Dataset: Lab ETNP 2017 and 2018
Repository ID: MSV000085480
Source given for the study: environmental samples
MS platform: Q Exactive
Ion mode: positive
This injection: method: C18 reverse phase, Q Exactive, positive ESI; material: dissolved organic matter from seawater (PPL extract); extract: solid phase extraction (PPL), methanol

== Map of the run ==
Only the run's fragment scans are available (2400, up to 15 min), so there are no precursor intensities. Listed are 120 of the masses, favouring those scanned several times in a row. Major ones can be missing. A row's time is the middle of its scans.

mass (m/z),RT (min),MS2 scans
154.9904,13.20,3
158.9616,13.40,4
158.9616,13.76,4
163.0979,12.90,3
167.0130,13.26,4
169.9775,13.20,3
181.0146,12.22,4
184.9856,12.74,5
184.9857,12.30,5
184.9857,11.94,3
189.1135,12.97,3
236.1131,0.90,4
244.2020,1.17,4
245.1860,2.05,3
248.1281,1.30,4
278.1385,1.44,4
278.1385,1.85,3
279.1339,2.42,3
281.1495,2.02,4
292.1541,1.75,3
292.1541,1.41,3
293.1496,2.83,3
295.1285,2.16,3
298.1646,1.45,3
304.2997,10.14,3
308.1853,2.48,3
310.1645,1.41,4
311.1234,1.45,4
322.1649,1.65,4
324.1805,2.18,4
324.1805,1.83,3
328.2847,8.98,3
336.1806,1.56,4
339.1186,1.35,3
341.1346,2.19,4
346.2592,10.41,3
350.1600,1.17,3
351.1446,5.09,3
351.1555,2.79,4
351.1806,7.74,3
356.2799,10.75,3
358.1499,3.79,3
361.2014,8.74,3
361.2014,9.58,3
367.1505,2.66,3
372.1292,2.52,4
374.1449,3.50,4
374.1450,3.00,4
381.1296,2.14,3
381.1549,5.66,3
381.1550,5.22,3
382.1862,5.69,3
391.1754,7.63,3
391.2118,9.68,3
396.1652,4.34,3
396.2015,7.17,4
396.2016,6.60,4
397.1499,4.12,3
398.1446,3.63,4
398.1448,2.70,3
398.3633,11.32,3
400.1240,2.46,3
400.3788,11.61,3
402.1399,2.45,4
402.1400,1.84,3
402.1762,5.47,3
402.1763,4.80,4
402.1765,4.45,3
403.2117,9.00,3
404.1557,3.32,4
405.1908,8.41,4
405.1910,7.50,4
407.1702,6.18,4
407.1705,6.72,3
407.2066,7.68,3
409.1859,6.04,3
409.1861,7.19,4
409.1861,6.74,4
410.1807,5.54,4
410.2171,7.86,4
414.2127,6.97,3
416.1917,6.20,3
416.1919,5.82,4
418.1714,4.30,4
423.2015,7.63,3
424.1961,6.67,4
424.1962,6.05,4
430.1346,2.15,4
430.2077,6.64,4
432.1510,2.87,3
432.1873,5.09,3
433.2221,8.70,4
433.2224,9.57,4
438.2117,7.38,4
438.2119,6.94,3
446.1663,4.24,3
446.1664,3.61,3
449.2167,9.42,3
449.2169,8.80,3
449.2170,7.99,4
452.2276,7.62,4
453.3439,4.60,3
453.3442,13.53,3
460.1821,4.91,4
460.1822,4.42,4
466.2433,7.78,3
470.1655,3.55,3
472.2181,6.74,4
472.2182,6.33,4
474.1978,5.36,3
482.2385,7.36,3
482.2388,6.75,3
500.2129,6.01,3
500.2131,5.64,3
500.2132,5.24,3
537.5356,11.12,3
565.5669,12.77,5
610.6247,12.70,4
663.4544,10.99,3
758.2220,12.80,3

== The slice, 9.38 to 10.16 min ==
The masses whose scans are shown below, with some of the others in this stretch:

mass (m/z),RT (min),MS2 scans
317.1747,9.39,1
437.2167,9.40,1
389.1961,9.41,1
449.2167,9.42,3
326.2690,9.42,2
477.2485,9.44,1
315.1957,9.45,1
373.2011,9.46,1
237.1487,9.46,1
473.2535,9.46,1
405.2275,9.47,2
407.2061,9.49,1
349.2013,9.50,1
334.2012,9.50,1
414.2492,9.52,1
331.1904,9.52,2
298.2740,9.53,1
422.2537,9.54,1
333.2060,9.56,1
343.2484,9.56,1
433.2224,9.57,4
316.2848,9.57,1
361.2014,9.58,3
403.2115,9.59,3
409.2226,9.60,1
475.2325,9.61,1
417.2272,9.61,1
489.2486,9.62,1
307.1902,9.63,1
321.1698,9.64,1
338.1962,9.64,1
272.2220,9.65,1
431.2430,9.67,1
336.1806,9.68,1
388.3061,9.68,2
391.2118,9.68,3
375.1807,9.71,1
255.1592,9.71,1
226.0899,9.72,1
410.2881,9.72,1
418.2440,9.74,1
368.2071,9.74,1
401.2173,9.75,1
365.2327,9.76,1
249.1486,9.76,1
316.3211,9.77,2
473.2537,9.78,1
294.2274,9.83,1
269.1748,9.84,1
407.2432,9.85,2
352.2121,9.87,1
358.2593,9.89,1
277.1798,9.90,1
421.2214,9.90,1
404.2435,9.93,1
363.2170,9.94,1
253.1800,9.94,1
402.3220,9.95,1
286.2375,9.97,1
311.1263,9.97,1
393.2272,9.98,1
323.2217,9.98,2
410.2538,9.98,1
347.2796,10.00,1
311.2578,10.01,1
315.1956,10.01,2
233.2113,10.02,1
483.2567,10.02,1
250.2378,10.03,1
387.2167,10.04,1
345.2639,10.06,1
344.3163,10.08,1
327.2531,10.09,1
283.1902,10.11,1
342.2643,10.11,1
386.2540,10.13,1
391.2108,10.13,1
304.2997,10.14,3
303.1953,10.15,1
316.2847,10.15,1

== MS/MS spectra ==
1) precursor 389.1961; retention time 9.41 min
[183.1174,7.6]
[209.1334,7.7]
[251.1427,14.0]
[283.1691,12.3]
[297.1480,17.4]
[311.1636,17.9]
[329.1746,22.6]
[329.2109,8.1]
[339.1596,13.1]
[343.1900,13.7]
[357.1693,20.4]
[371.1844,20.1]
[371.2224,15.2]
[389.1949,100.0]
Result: Ion formula C22H29O6+; adduct and structure open.
Peak formulas, by exact mass:
  183.1174 C14H15+
  209.1334 C16H17+
  251.1427 C18H19O+
  283.1691 C19H23O2+
  297.1480 C19H21O3+ loss of C3H8O3
  311.1636 C20H23O3+ loss of C2H6O3
  329.1746 C20H25O4+ loss of C2H4O2
  339.1596 C21H23O4+
  343.1900 C21H27O4+ loss of CH2O2
  357.1693 C21H25O5+ loss of CH4O
  371.1844 C22H27O5+ loss of H2O
  389.1949 C22H29O6+ precursor

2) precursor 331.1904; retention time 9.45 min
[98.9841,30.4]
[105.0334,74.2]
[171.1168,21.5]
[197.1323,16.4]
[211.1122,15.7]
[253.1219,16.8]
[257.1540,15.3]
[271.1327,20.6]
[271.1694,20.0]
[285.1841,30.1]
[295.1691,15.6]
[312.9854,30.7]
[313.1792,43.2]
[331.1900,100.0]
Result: Ion formula C20H27O4+; adduct and structure open.
Peak formulas, by exact mass:
  105.0334 C7H5O+
  171.1168 C13H15+
  197.1323 C15H17+
  211.1122 C15H15O+
  253.1219 C17H17O2+
  257.1540 C17H21O2+ loss of C3H6O2
  271.1327 C17H19O3+ loss of C3H8O
  271.1694 C18H23O2+ loss of C2H4O2
  285.1841 C19H25O2+ loss of CH2O2
  295.1691 C20H23O2+ loss of 2 H2O
  313.1792 C20H25O3+ loss of H2O
  331.1900 C20H27O4+ precursor

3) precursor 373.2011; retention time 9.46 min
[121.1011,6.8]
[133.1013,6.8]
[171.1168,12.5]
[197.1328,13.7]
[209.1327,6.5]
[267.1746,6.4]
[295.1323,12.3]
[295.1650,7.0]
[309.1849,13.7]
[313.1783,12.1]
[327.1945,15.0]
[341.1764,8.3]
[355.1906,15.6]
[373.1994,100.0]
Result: Ion formula C22H29O5+; adduct and structure open.
Peak formulas, by exact mass:
  121.1011 C9H13+
  133.1013 C10H13+
  171.1168 C13H15+
  197.1328 C15H17+
  209.1327 C16H17+
  267.1746 C19H23O+
  295.1323 C19H19O3+
  309.1849 C21H25O2+ loss of CH2O2 + H2O
  327.1945 C21H27O3+ loss of CH2O2
  355.1906 C22H27O4+ loss of H2O
  373.1994 C22H29O5+ precursor

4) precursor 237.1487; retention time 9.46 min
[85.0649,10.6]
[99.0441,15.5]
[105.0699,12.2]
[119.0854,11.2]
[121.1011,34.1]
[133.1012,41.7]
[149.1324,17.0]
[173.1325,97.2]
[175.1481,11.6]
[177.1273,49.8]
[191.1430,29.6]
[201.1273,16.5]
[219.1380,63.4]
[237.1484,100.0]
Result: C14H21O3+; most likely C14H20O3 as [M+H]+. No structure assigned.
Peak formulas, by exact mass:
  85.0649 C5H9O+
  99.0441 C5H7O2+
  105.0699 C8H9+
  119.0854 C9H11+
  121.1011 C9H13+
  133.1012 C10H13+
  149.1324 C11H17+ loss of C3H4O3
  173.1325 C13H17+ loss of CH2O2 + H2O
  175.1481 C13H19+ loss of CH2O3
  177.1273 C12H17O+ loss of C2H4O2
  191.1430 C13H19O+ loss of CH2O2
  201.1273 C14H17O+ loss of 2 H2O
  219.1380 C14H19O2+ loss of H2O
  237.1484 C14H21O3+ precursor

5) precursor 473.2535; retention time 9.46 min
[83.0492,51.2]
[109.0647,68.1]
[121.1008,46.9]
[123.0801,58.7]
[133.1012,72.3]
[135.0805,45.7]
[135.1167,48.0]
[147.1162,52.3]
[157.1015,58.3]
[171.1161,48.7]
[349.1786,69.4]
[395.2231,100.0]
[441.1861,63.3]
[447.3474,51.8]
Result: Tentative composition C27H37O7+.
Peak formulas, by exact mass:
  83.0492 C5H7O+
  109.0647 C7H9O+
  121.1008 C9H13+
  123.0801 C8H11O+
  133.1012 C10H13+
  135.0805 C9H11O+
  135.1167 C10H15+
  147.1162 C11H15+
  157.1015 C12H13+
  171.1161 C13H15+
  395.2231 C25H31O4+ loss of C2H6O3

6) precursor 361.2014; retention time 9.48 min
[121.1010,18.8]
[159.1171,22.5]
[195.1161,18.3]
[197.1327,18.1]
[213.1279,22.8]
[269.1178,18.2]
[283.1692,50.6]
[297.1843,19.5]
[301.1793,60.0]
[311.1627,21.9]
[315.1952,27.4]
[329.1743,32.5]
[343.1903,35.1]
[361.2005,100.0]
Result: Ion formula C21H29O5+; adduct and structure open.
Peak formulas, by exact mass:
  121.1010 C9H13+
  159.1171 C12H15+
  195.1161 C15H15+
  197.1327 C15H17+
  213.1279 C15H17O+
  283.1692 C19H23O2+ loss of C2H6O3
  297.1843 C20H25O2+ loss of CH2O2 + H2O
  301.1793 C19H25O3+ loss of C2H4O2
  315.1952 C20H27O3+ loss of CH2O2
  329.1743 C20H25O4+ loss of CH4O
  343.1903 C21H27O4+ loss of H2O
  361.2005 C21H29O5+ precursor

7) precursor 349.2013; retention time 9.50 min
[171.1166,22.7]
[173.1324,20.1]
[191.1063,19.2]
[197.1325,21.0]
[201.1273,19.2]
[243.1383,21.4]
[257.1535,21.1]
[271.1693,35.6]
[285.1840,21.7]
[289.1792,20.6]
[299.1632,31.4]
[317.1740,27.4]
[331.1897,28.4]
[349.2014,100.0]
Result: Ion formula C20H29O5+; adduct and structure open.
Peak formulas, by exact mass:
  171.1166 C13H15+
  173.1324 C13H17+
  191.1063 C12H15O2+
  197.1325 C15H17+
  201.1273 C14H17O+
  243.1383 C16H19O2+
  257.1535 C17H21O2+ loss of C3H8O3
  271.1693 C18H23O2+ loss of C2H6O3
  285.1840 C19H25O2+ loss of CH2O2 + H2O
  289.1792 C18H25O3+ loss of C2H4O2
  299.1632 C19H23O3+
  317.1740 C19H25O4+ loss of CH4O
  331.1897 C20H27O4+ loss of H2O
  349.2014 C20H29O5+ precursor

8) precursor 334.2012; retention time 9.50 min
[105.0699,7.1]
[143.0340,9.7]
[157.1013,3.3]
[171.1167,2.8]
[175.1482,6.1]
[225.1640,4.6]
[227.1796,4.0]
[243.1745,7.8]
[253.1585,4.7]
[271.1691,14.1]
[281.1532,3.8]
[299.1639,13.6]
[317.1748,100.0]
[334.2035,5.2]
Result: C19H28NO4+; most likely C19H24O4 as [M+NH4]+. No structure assigned.
Peak formulas, by exact mass:
  105.0699 C8H9+
  143.0340 C6H7O4+
  175.1482 C13H19+
  225.1640 C17H21+
  227.1796 C17H23+
  243.1745 C17H23O+ loss of C2H5NO3
  253.1585 C18H21O+
  271.1691 C18H23O2+ loss of CH5NO2
  299.1639 C19H23O3+ loss of H2O + NH3
  317.1748 C19H25O4+ loss of NH3
  334.2035 C19H28NO4+ precursor

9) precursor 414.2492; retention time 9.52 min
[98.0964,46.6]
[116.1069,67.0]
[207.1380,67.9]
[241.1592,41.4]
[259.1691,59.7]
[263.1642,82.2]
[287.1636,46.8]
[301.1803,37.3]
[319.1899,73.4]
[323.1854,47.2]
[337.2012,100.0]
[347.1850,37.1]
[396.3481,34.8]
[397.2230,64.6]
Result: Ion formula C21H36NO7+; adduct and structure open.
Peak formulas, by exact mass:
  207.1380 C13H19O2+
  263.1642 C16H23O3+
  287.1636 C18H23O3+
  301.1803 C19H25O3+
  319.1899 C19H27O4+
  323.1854 C18H27O5+ loss of C3H9NO2
  337.2012 C19H29O5+ loss of C2H7NO2
  347.1850 C20H27O5+
  397.2230 C21H33O7+ loss of NH3

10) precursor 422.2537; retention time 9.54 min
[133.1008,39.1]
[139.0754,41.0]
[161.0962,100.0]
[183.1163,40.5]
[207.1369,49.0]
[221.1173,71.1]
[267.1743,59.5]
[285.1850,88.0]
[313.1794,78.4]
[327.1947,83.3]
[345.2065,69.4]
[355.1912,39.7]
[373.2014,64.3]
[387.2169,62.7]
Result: C23H36NO6+; most likely C23H32O6 as [M+NH4]+. No structure assigned.
Peak formulas, by exact mass:
  133.1008 C10H13+
  139.0754 C8H11O2+
  161.0962 C11H13O+
  183.1163 C14H15+
  221.1173 C13H17O3+
  285.1850 C19H25O2+
  313.1794 C20H25O3+
  327.1947 C21H27O3+
  345.2065 C21H29O4+ loss of C2H7NO2
  355.1912 C22H27O4+
  373.2014 C22H29O5+
  387.2169 C23H31O5+ loss of H2O + NH3

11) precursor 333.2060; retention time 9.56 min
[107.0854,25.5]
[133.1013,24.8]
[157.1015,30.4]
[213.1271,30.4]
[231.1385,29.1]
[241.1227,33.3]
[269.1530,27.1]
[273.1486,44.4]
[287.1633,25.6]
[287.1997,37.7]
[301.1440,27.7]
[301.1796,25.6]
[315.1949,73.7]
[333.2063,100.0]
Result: Ion formula C20H29O4+; adduct and structure open.
Peak formulas, by exact mass:
  107.0854 C8H11+
  133.1013 C10H13+
  157.1015 C12H13+
  213.1271 C15H17O+
  231.1385 C15H19O2+
  269.1530 C18H21O2+
  273.1486 C17H21O3+ loss of C3H8O
  287.1633 C18H23O3+ loss of C2H6O
  287.1997 C19H27O2+ loss of CH2O2
  301.1796 C19H25O3+ loss of CH4O
  315.1949 C20H27O3+ loss of H2O
  333.2063 C20H29O4+ precursor

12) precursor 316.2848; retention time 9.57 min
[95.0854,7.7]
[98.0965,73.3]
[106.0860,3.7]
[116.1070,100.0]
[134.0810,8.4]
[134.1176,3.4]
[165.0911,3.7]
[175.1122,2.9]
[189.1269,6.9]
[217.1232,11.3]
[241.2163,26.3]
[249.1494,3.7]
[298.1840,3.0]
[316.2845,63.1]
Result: C18H38NO3+; most likely C18H37NO3 as [M+H]+. No structure assigned. Likely class: Fatty Acyls.
Candidates for C18H37NO3 [M+H]+, with the chance of each:
  N,N-bis(2-hydroxypropyl)dodecanamide, CCCCCCCCCCCC(=O)N(CC(C)O)CC(C)O (24%)
  something else (76%)
Peak formulas, by exact mass:
  95.0854 C7H11+
  98.0965 C6H12N+
  116.1070 C6H14NO+
  134.0810 C5H12NO3+
  241.2163 C15H29O2+ loss of C3H9NO
  316.2845 C18H38NO3+ precursor

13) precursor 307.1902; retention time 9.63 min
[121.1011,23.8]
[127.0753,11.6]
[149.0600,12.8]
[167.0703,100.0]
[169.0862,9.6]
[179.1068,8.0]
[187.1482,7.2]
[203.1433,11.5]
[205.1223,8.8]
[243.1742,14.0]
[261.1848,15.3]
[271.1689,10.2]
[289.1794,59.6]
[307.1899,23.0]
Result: Ion formula C18H27O4+; adduct and structure open.
Peak formulas, by exact mass:
  121.1011 C9H13+
  127.0753 C7H11O2+
  149.0600 C9H9O2+
  167.0703 C9H11O3+
  169.0862 C9H13O3+
  179.1068 C11H15O2+
  187.1482 C14H19+
  203.1433 C14H19O+
  205.1223 C13H17O2+
  243.1742 C17H23O+ loss of CH2O2 + H2O
  261.1848 C17H25O2+ loss of CH2O2
  271.1689 C18H23O2+ loss of 2 H2O
  289.1794 C18H25O3+ loss of H2O
  307.1899 C18H27O4+ precursor

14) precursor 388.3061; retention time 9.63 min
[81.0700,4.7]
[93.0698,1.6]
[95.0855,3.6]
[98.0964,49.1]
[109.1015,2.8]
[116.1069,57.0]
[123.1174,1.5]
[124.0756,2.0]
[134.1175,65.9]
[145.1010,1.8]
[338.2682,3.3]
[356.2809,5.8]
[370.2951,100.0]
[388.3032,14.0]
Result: C21H42NO5+; most likely C21H41NO5 as [M+H]+. No structure assigned.
Peak formulas, by exact mass:
  81.0700 C6H9+
  98.0964 C6H12N+
  116.1069 C6H14NO+
  134.1175 C6H16NO2+
  356.2809 C20H38NO4+ loss of CH4O
  370.2951 C21H40NO4+ loss of H2O
  388.3032 C21H42NO5+ precursor

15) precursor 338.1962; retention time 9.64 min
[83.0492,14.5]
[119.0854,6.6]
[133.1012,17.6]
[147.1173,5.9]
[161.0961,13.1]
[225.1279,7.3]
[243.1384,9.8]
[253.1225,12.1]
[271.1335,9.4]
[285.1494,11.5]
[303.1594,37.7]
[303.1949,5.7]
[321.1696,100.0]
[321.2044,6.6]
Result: C18H28NO5+; most likely C18H24O5 as [M+NH4]+. No structure assigned.
Peak formulas, by exact mass:
  83.0492 C5H7O+
  119.0854 C9H11+
  133.1012 C10H13+
  147.1173 C11H15+
  161.0961 C11H13O+
  225.1279 C16H17O+
  243.1384 C16H19O2+
  253.1225 C17H17O2+
  271.1335 C17H19O3+
  285.1494 C18H21O3+ loss of 2 H2O + NH3
  303.1594 C18H23O4+ loss of H2O + NH3
  321.1696 C18H25O5+ loss of NH3

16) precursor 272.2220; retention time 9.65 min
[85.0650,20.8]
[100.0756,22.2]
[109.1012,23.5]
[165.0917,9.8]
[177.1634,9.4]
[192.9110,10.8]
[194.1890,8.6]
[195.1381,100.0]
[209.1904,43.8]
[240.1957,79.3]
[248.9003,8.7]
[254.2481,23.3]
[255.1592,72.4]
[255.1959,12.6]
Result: Ion formula C15H30NO3+; adduct and structure open.
Peak formulas, by exact mass:
  85.0650 C5H9O+
  100.0756 C5H10NO+
  109.1012 C8H13+
  177.1634 C13H21+
  195.1381 C12H19O2+
  209.1904 C14H25O+ loss of CH5NO2
  240.1957 C14H26NO2+ loss of CH4O
  255.1959 C15H27O3+ loss of NH3

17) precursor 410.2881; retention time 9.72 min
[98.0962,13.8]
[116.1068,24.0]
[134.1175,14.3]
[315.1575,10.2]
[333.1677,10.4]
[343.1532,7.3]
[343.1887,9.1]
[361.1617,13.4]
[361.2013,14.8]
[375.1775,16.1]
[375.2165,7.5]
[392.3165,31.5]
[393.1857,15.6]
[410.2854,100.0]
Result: Comes out with scan 14, and the two masses fit one molecule, C21H41NO5, as [M+H]+ there and [M+Na]+ here. The ion is then C21H41NNaO5+.

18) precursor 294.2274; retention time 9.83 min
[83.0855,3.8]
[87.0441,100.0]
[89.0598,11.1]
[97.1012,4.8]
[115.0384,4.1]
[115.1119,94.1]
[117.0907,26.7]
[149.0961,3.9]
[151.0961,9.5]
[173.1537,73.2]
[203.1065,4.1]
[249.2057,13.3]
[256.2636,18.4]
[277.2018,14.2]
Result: C14H32NO5+; most likely C14H28O5 as [M+NH4]+. No structure assigned.
Candidates for C14H28O5 [M+NH4]+, with the chance of each:
  2-[2-(2-butoxypropoxy)propoxy]propyl formate, CCCCOC(C)COC(C)COC(C)COC=O (9%)
  CCCCOCC(C)OCC(C)OCC(C)OC=O (in silico) (7%)
  CCCCOCCCOCCCOCCCOC=O (in silico) (3%)
  2-[2-(2-butan-2-yloxypropoxy)propoxy]propyl formate, CCC(C)OC(C)COC(C)COC(C)COC=O (3%)
  something else (78%)
Peak formulas, by exact mass:
  87.0441 C4H7O2+
  89.0598 C4H9O2+
  97.1012 C7H13+
  115.0384 C5H7O3+
  115.1119 C7H15O+
  117.0907 C6H13O2+
  151.0961 C6H15O4+
  173.1537 C10H21O2+
  249.2057 C13H29O4+ loss of CH3NO
  277.2018 C14H29O5+ loss of NH3

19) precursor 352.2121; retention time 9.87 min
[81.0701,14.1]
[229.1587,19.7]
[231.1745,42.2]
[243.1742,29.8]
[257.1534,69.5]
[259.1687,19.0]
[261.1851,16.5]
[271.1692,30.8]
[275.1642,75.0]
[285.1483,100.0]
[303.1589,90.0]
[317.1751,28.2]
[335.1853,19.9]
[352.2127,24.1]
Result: C19H30NO5+; most likely C19H26O5 as [M+NH4]+. No structure assigned.
Peak formulas, by exact mass:
  81.0701 C6H9+
  229.1587 C16H21O+
  231.1745 C16H23O+
  243.1742 C17H23O+
  257.1534 C17H21O2+
  259.1687 C17H23O2+ loss of C2H7NO3
  261.1851 C17H25O2+ loss of C2H5NO3
  271.1692 C18H23O2+
  275.1642 C17H23O3+ loss of C2H7NO2
  285.1483 C18H21O3+
  303.1589 C18H23O4+
  317.1751 C19H25O4+ loss of H2O + NH3
  335.1853 C19H27O5+ loss of NH3
  352.2127 C19H30NO5+ precursor

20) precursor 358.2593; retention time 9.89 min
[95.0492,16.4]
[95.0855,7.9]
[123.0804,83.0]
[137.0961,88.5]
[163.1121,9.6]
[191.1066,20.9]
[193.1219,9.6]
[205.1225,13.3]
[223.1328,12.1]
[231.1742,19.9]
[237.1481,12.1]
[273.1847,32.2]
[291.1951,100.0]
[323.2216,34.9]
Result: C19H36NO5+; most likely C19H32O5 as [M+NH4]+. No structure assigned.
Peak formulas, by exact mass:
  95.0492 C6H7O+
  95.0855 C7H11+
  123.0804 C8H11O+
  137.0961 C9H13O+
  163.1121 C11H15O+
  191.1066 C12H15O2+
  193.1219 C12H17O2+
  231.1742 C16H23O+
  273.1847 C18H25O2+
  291.1951 C18H27O3+
  323.2216 C19H31O4+ loss of H2O + NH3

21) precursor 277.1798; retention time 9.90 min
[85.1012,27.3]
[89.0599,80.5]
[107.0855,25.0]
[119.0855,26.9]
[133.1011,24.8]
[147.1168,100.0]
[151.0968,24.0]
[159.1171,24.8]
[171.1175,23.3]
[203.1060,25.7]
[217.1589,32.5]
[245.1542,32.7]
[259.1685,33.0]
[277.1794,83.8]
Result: Ion formula C17H25O3+; adduct and structure open.
Peak formulas, by exact mass:
  85.1012 C6H13+
  107.0855 C8H11+
  119.0855 C9H11+
  133.1011 C10H13+
  147.1168 C11H15+
  159.1171 C12H15+
  171.1175 C13H15+
  203.1060 C13H15O2+ loss of C4H10O
  217.1589 C15H21O+ loss of C2H4O2
  245.1542 C16H21O2+ loss of CH4O
  259.1685 C17H23O2+ loss of H2O
  277.1794 C17H25O3+ precursor

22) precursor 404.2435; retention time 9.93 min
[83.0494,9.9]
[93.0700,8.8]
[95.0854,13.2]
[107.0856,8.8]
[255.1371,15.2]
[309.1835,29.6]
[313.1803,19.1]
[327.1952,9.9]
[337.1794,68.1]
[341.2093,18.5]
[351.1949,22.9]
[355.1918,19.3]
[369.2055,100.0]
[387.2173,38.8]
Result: Tentative composition C23H34NO5+.
Peak formulas, by exact mass:
  83.0494 C5H7O+
  93.0700 C7H9+
  95.0854 C7H11+
  107.0856 C8H11+
  255.1371 C17H19O2+
  313.1803 C20H25O3+ loss of C3H9NO2
  327.1952 C21H27O3+ loss of C2H7NO2
  337.1794 C22H25O3+
  351.1949 C23H27O3+ loss of 2 H2O + NH3
  355.1918 C22H27O4+
  369.2055 C23H29O4+ loss of H2O + NH3
  387.2173 C23H31O5+ loss of NH3

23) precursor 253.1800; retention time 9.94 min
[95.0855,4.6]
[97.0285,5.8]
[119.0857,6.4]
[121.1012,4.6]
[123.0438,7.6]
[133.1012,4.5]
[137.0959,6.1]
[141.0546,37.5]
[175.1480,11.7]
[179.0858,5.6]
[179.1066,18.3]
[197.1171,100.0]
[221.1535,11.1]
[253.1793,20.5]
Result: C15H25O3+; most likely C15H24O3 as [M+H]+. No structure assigned.
Peak formulas, by exact mass:
  95.0855 C7H11+
  97.0285 C5H5O2+
  119.0857 C9H11+
  121.1012 C9H13+
  123.0438 C7H7O2+
  133.1012 C10H13+
  137.0959 C9H13O+
  141.0546 C7H9O3+
  175.1480 C13H19+ loss of C2H6O3
  179.1066 C11H15O2+ loss of C4H10O
  197.1171 C11H17O3+ loss of C4H8
  221.1535 C14H21O2+ loss of CH4O
  253.1793 C15H25O3+ precursor

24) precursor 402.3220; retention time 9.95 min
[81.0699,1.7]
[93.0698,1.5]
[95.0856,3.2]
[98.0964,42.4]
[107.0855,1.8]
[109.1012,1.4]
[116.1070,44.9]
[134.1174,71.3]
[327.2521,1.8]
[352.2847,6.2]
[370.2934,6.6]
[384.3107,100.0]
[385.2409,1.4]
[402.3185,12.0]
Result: C22H44NO5+; most likely C22H43NO5 as [M+H]+. No structure assigned.
Peak formulas, by exact mass:
  98.0964 C6H12N+
  116.1070 C6H14NO+
  134.1174 C6H16NO2+
  352.2847 C21H38NO3+
  384.3107 C22H42NO4+ loss of H2O
  402.3185 C22H44NO5+ precursor

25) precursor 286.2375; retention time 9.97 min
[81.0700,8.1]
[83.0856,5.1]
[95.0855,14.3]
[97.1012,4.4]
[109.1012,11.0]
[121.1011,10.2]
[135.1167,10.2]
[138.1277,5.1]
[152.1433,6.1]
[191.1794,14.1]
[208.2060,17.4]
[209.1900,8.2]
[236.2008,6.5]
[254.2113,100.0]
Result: C16H32NO3+; most likely C16H31NO3 as [M+H]+. No structure assigned.
Peak formulas, by exact mass:
  81.0700 C6H9+
  83.0856 C6H11+
  95.0855 C7H11+
  97.1012 C7H13+
  109.1012 C8H13+
  121.1011 C9H13+
  135.1167 C10H15+
  138.1277 C9H16N+
  152.1433 C10H18N+
  191.1794 C14H23+
  208.2060 C14H26N+ loss of C2H6O3
  209.1900 C14H25O+ loss of C2H7NO2
  236.2008 C15H26NO+
  254.2113 C15H28NO2+ loss of CH4O

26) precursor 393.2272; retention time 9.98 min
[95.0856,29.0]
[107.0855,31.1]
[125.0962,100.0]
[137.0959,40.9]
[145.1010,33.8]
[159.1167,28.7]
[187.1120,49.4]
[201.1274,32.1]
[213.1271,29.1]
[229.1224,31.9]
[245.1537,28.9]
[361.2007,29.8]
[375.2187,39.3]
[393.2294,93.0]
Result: Ion formula C22H33O6+; adduct and structure open.
Peak formulas, by exact mass:
  95.0856 C7H11+
  107.0855 C8H11+
  125.0962 C8H13O+
  137.0959 C9H13O+
  145.1010 C11H13+
  159.1167 C12H15+
  187.1120 C13H15O+
  201.1274 C14H17O+
  213.1271 C15H17O+
  229.1224 C15H17O2+
  245.1537 C16H21O2+
  361.2007 C21H29O5+ loss of CH4O
  393.2294 C22H33O6+ precursor

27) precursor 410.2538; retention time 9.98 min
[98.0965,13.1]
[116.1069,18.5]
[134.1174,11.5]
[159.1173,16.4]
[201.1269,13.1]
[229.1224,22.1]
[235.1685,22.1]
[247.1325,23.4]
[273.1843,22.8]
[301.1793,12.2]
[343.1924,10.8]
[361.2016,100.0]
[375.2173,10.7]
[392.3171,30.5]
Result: C22H36NO6+; most likely C22H32O6 as [M+NH4]+. No structure assigned.
Peak formulas, by exact mass:
  159.1173 C12H15+
  201.1269 C14H17O+
  235.1685 C15H23O2+
  247.1325 C15H19O3+
  273.1843 C18H25O2+
  301.1793 C19H25O3+
  361.2016 C21H29O5+
  375.2173 C22H31O5+ loss of H2O + NH3

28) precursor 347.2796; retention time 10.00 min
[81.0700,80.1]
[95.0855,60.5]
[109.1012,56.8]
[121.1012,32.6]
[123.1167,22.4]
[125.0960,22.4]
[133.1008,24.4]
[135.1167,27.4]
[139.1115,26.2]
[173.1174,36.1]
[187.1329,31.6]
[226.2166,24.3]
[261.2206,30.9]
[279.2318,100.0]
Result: C19H39O5+; most likely C19H38O5 as [M+H]+. No structure assigned. Likely class: Fatty Acyls.
Candidates for C19H38O5 [M+H]+, with the chance of each:
  methyl 9,10,18-trihydroxyoctadecanoate, COC(=O)CCCCCCCC(O)C(O)CCCCCCCCO (4%)
  9,18-dihydroxy-10-methoxyoctadecanoic acid, COC(CCCCCCCCO)C(O)CCCCCCCC(=O)O (4%)
  10,18-dihydroxy-9-methoxyoctadecanoic acid, COC(CCCCCCCC(=O)O)C(O)CCCCCCCCO (4%)
  something else (88%)
Peak formulas, by exact mass:
  81.0700 C6H9+
  95.0855 C7H11+
  109.1012 C8H13+
  121.1012 C9H13+
  123.1167 C9H15+
  125.0960 C8H13O+
  133.1008 C10H13+
  135.1167 C10H15+
  139.1115 C9H15O+
  173.1174 C9H17O3+
  187.1329 C10H19O3+
  261.2206 C18H29O+
  279.2318 C18H31O2+

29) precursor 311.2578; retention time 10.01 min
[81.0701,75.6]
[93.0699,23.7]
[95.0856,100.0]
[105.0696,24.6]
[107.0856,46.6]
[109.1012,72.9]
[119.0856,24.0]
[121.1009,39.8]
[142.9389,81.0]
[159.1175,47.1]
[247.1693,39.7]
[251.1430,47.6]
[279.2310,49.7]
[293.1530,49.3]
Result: Ion formula C19H35O3+; adduct and structure open.
Peak formulas, by exact mass:
  81.0701 C6H9+
  93.0699 C7H9+
  95.0856 C7H11+
  105.0696 C8H9+
  107.0856 C8H11+
  109.1012 C8H13+
  119.0856 C9H11+
  121.1009 C9H13+
  159.1175 C12H15+
  279.2310 C18H31O2+ loss of CH4O

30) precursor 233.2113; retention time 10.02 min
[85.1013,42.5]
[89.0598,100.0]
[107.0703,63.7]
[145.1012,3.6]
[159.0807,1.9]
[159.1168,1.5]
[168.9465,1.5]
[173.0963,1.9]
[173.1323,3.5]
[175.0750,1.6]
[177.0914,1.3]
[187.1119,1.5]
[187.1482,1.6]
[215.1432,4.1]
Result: C13H29O3+; most likely C13H28O3 as [M+H]+. No structure assigned.
Candidates for C13H28O3 [M+H]+, with the chance of each:
  2-(2-nonoxyethoxy)ethanol, CCCCCCCCCOCCOCCO (27%)
  2-[2-(7-methyloctoxy)ethoxy]ethanol, CC(C)CCCCCCOCCOCCO (10%)
  something else (63%)
Peak formulas, by exact mass:
  85.1013 C6H13+
  107.0703 C4H11O3+

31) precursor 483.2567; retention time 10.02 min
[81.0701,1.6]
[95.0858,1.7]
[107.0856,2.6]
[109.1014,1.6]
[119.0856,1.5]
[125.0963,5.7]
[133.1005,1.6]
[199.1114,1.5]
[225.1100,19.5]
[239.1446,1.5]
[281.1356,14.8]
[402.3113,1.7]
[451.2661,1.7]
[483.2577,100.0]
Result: C23H40NaO9+; most likely C23H40O9 as [M+Na]+. No structure assigned.
Peak formulas, by exact mass:
  81.0701 C6H9+
  95.0858 C7H11+
  107.0856 C8H11+
  109.1014 C8H13+
  119.0856 C9H11+
  125.0963 C8H13O+
  133.1005 C10H13+
  199.1114 C14H15O+
  225.1100 C10H18NaO4+
  281.1356 C13H22NaO5+
  483.2577 C23H40NaO9+ precursor

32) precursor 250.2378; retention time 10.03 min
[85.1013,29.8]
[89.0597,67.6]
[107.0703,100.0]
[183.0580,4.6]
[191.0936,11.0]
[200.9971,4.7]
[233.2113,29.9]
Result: Comes out with scan 30, and the two masses fit one molecule, C13H28O3, as [M+H]+ there and [M+NH4]+ here. So this ion is probably C13H32NO3+.
Candidates for C13H28O3 [M+NH4]+, with the chance of each:
  2-(2-nonoxyethoxy)ethanol, CCCCCCCCCOCCOCCO (31%)
  something else (69%)
Peak formulas, by exact mass:
  85.1013 C6H13+
  107.0703 C4H11O3+
  233.2113 C13H29O3+ loss of NH3

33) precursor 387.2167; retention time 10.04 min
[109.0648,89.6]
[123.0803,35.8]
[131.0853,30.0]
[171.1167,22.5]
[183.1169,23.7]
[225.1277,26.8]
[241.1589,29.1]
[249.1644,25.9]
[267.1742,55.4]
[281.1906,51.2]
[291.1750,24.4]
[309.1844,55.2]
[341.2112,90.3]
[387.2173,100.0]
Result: Ion formula C23H31O5+; adduct and structure open.
Peak formulas, by exact mass:
  109.0648 C7H9O+
  123.0803 C8H11O+
  131.0853 C10H11+
  171.1167 C13H15+
  183.1169 C14H15+
  225.1277 C16H17O+
  241.1589 C17H21O+
  249.1644 C19H21+
  267.1742 C19H23O+
  281.1906 C20H25O+
  291.1750 C21H23O+
  309.1844 C21H25O2+ loss of C2H6O3
  341.2112 C22H29O3+ loss of CH2O2
  387.2173 C23H31O5+ precursor

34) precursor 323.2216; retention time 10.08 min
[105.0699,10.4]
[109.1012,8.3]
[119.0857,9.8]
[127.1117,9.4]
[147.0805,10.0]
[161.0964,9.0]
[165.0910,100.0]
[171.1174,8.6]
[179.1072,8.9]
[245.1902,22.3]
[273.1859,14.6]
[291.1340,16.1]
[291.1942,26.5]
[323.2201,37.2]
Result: Ion formula C19H31O4+; adduct and structure open.
Peak formulas, by exact mass:
  105.0699 C8H9+
  109.1012 C8H13+
  119.0857 C9H11+
  127.1117 C8H15O+
  147.0805 C10H11O+
  161.0964 C11H13O+
  165.0910 C10H13O2+
  171.1174 C13H15+
  179.1072 C11H15O2+
  245.1902 C17H25O+ loss of C2H6O3
  273.1859 C18H25O2+
  323.2201 C19H31O4+ precursor

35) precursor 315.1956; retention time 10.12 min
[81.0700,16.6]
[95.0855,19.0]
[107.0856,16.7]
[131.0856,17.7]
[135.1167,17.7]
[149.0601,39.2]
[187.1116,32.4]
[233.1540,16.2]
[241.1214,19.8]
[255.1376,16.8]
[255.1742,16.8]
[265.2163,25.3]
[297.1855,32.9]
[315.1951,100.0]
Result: Ion formula C20H27O3+; adduct and structure open.
Peak formulas, by exact mass:
  81.0700 C6H9+
  95.0855 C7H11+
  107.0856 C8H11+
  131.0856 C10H11+
  135.1167 C10H15+
  149.0601 C9H9O2+
  187.1116 C13H15O+
  233.1540 C15H21O2+ loss of C5H6O
  241.1214 C16H17O2+ loss of C4H10O
  255.1376 C17H19O2+ loss of C3H8O
  255.1742 C18H23O+ loss of C2H4O2
  297.1855 C20H25O2+ loss of H2O
  315.1951 C20H27O3+ precursor

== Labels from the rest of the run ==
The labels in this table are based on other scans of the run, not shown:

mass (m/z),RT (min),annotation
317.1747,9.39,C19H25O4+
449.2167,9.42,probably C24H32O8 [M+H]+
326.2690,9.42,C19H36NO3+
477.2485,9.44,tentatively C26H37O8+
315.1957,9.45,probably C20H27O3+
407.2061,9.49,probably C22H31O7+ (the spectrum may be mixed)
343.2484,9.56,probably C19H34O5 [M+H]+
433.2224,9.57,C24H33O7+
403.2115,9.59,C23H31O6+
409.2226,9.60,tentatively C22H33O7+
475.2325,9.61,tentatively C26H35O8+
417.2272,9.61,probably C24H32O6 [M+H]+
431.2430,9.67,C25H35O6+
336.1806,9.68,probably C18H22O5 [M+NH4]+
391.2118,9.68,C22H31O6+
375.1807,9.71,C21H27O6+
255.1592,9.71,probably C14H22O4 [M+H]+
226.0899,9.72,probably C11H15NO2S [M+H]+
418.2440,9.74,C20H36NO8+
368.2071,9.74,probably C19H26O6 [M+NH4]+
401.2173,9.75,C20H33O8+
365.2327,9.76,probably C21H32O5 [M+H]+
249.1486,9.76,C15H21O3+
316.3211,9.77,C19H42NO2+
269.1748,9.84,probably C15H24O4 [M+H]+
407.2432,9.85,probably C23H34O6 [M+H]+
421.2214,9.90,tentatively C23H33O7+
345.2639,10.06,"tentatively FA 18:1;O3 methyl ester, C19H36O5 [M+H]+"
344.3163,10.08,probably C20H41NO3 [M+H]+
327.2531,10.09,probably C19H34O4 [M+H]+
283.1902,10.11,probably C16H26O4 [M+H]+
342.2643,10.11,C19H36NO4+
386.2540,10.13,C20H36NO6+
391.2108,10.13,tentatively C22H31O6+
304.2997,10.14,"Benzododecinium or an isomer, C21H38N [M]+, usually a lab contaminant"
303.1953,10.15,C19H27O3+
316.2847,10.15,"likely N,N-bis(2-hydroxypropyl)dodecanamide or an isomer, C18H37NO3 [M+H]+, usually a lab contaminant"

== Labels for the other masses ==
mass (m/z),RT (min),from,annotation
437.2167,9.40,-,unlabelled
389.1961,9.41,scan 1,C22H29O6+
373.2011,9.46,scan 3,C22H29O5+
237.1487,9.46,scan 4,probably C14H20O3 [M+H]+
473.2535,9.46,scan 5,tentatively C27H37O7+
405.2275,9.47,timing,probably [M+H]+ of the molecule that gives 422.2537 (C23H32O6)
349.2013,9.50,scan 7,C20H29O5+
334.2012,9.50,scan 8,probably C19H24O4 [M+NH4]+
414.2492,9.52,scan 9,C21H36NO7+
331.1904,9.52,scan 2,C20H27O4+
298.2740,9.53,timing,probably [M+H-H2O]+ of the molecule that gives 316.2848 (C18H37NO3)
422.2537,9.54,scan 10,probably C23H32O6 [M+NH4]+
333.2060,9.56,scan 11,C20H29O4+
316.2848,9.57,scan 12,probably C18H37NO3 [M+H]+
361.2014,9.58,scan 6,C21H29O5+
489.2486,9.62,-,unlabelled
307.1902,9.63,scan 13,C18H27O4+
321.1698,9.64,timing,probably [M+H]+ of the molecule that gives 338.1962 (C18H24O5)
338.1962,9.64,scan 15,probably C18H24O5 [M+NH4]+
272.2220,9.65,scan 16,C15H30NO3+
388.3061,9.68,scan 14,probably C21H41NO5 [M+H]+
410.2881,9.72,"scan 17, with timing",probably [M+Na]+ of the molecule that gives 388.3061 (C21H41NO5)
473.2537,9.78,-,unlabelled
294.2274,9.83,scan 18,probably C14H28O5 [M+NH4]+
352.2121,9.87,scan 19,probably C19H26O5 [M+NH4]+
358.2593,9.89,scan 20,probably C19H32O5 [M+NH4]+
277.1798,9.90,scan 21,C17H25O3+
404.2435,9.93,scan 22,tentatively C23H34NO5+
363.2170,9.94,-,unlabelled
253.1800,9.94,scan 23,probably C15H24O3 [M+H]+
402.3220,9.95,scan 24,probably C22H43NO5 [M+H]+
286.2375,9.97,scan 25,probably C16H31NO3 [M+H]+
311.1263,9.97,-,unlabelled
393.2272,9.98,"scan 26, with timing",probably [M+H]+ of the molecule that gives 410.2538 (C22H32O6)
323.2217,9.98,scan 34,C19H31O4+
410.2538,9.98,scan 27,probably C22H32O6 [M+NH4]+
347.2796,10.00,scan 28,probably C19H38O5 [M+H]+
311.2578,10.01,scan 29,C19H35O3+
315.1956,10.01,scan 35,C20H27O3+
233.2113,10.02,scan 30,probably C13H28O3 [M+H]+
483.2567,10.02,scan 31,probably C23H40O9 [M+Na]+
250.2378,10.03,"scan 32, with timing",probably [M+NH4]+ of the molecule that gives 233.2113 (C13H28O3)
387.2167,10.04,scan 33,C23H31O5+

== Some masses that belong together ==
- At 9.54 min, 2 masses probably come from one molecule, C23H32O6: 422.2537 [M+NH4]+ and 405.2275 [M+H]+.
- At 9.57 min, 2 masses probably come from one molecule, C18H37NO3: 316.2848 [M+H]+ and 298.2740 [M+H-H2O]+.
- At 9.64 min, 2 masses probably come from one molecule, C18H24O5: 338.1962 [M+NH4]+ and 321.1698 [M+H]+.
- At 9.68 min, 2 masses probably come from one molecule, C21H41NO5: 388.3061 [M+H]+ and 410.2881 [M+Na]+.
- At 9.98 min, 2 masses probably come from one molecule, C22H32O6: 410.2538 [M+NH4]+ and 393.2272 [M+H]+.
- At 10.02 min, 2 masses probably come from one molecule, C13H28O3: 233.2113 [M+H]+ and 250.2378 [M+NH4]+.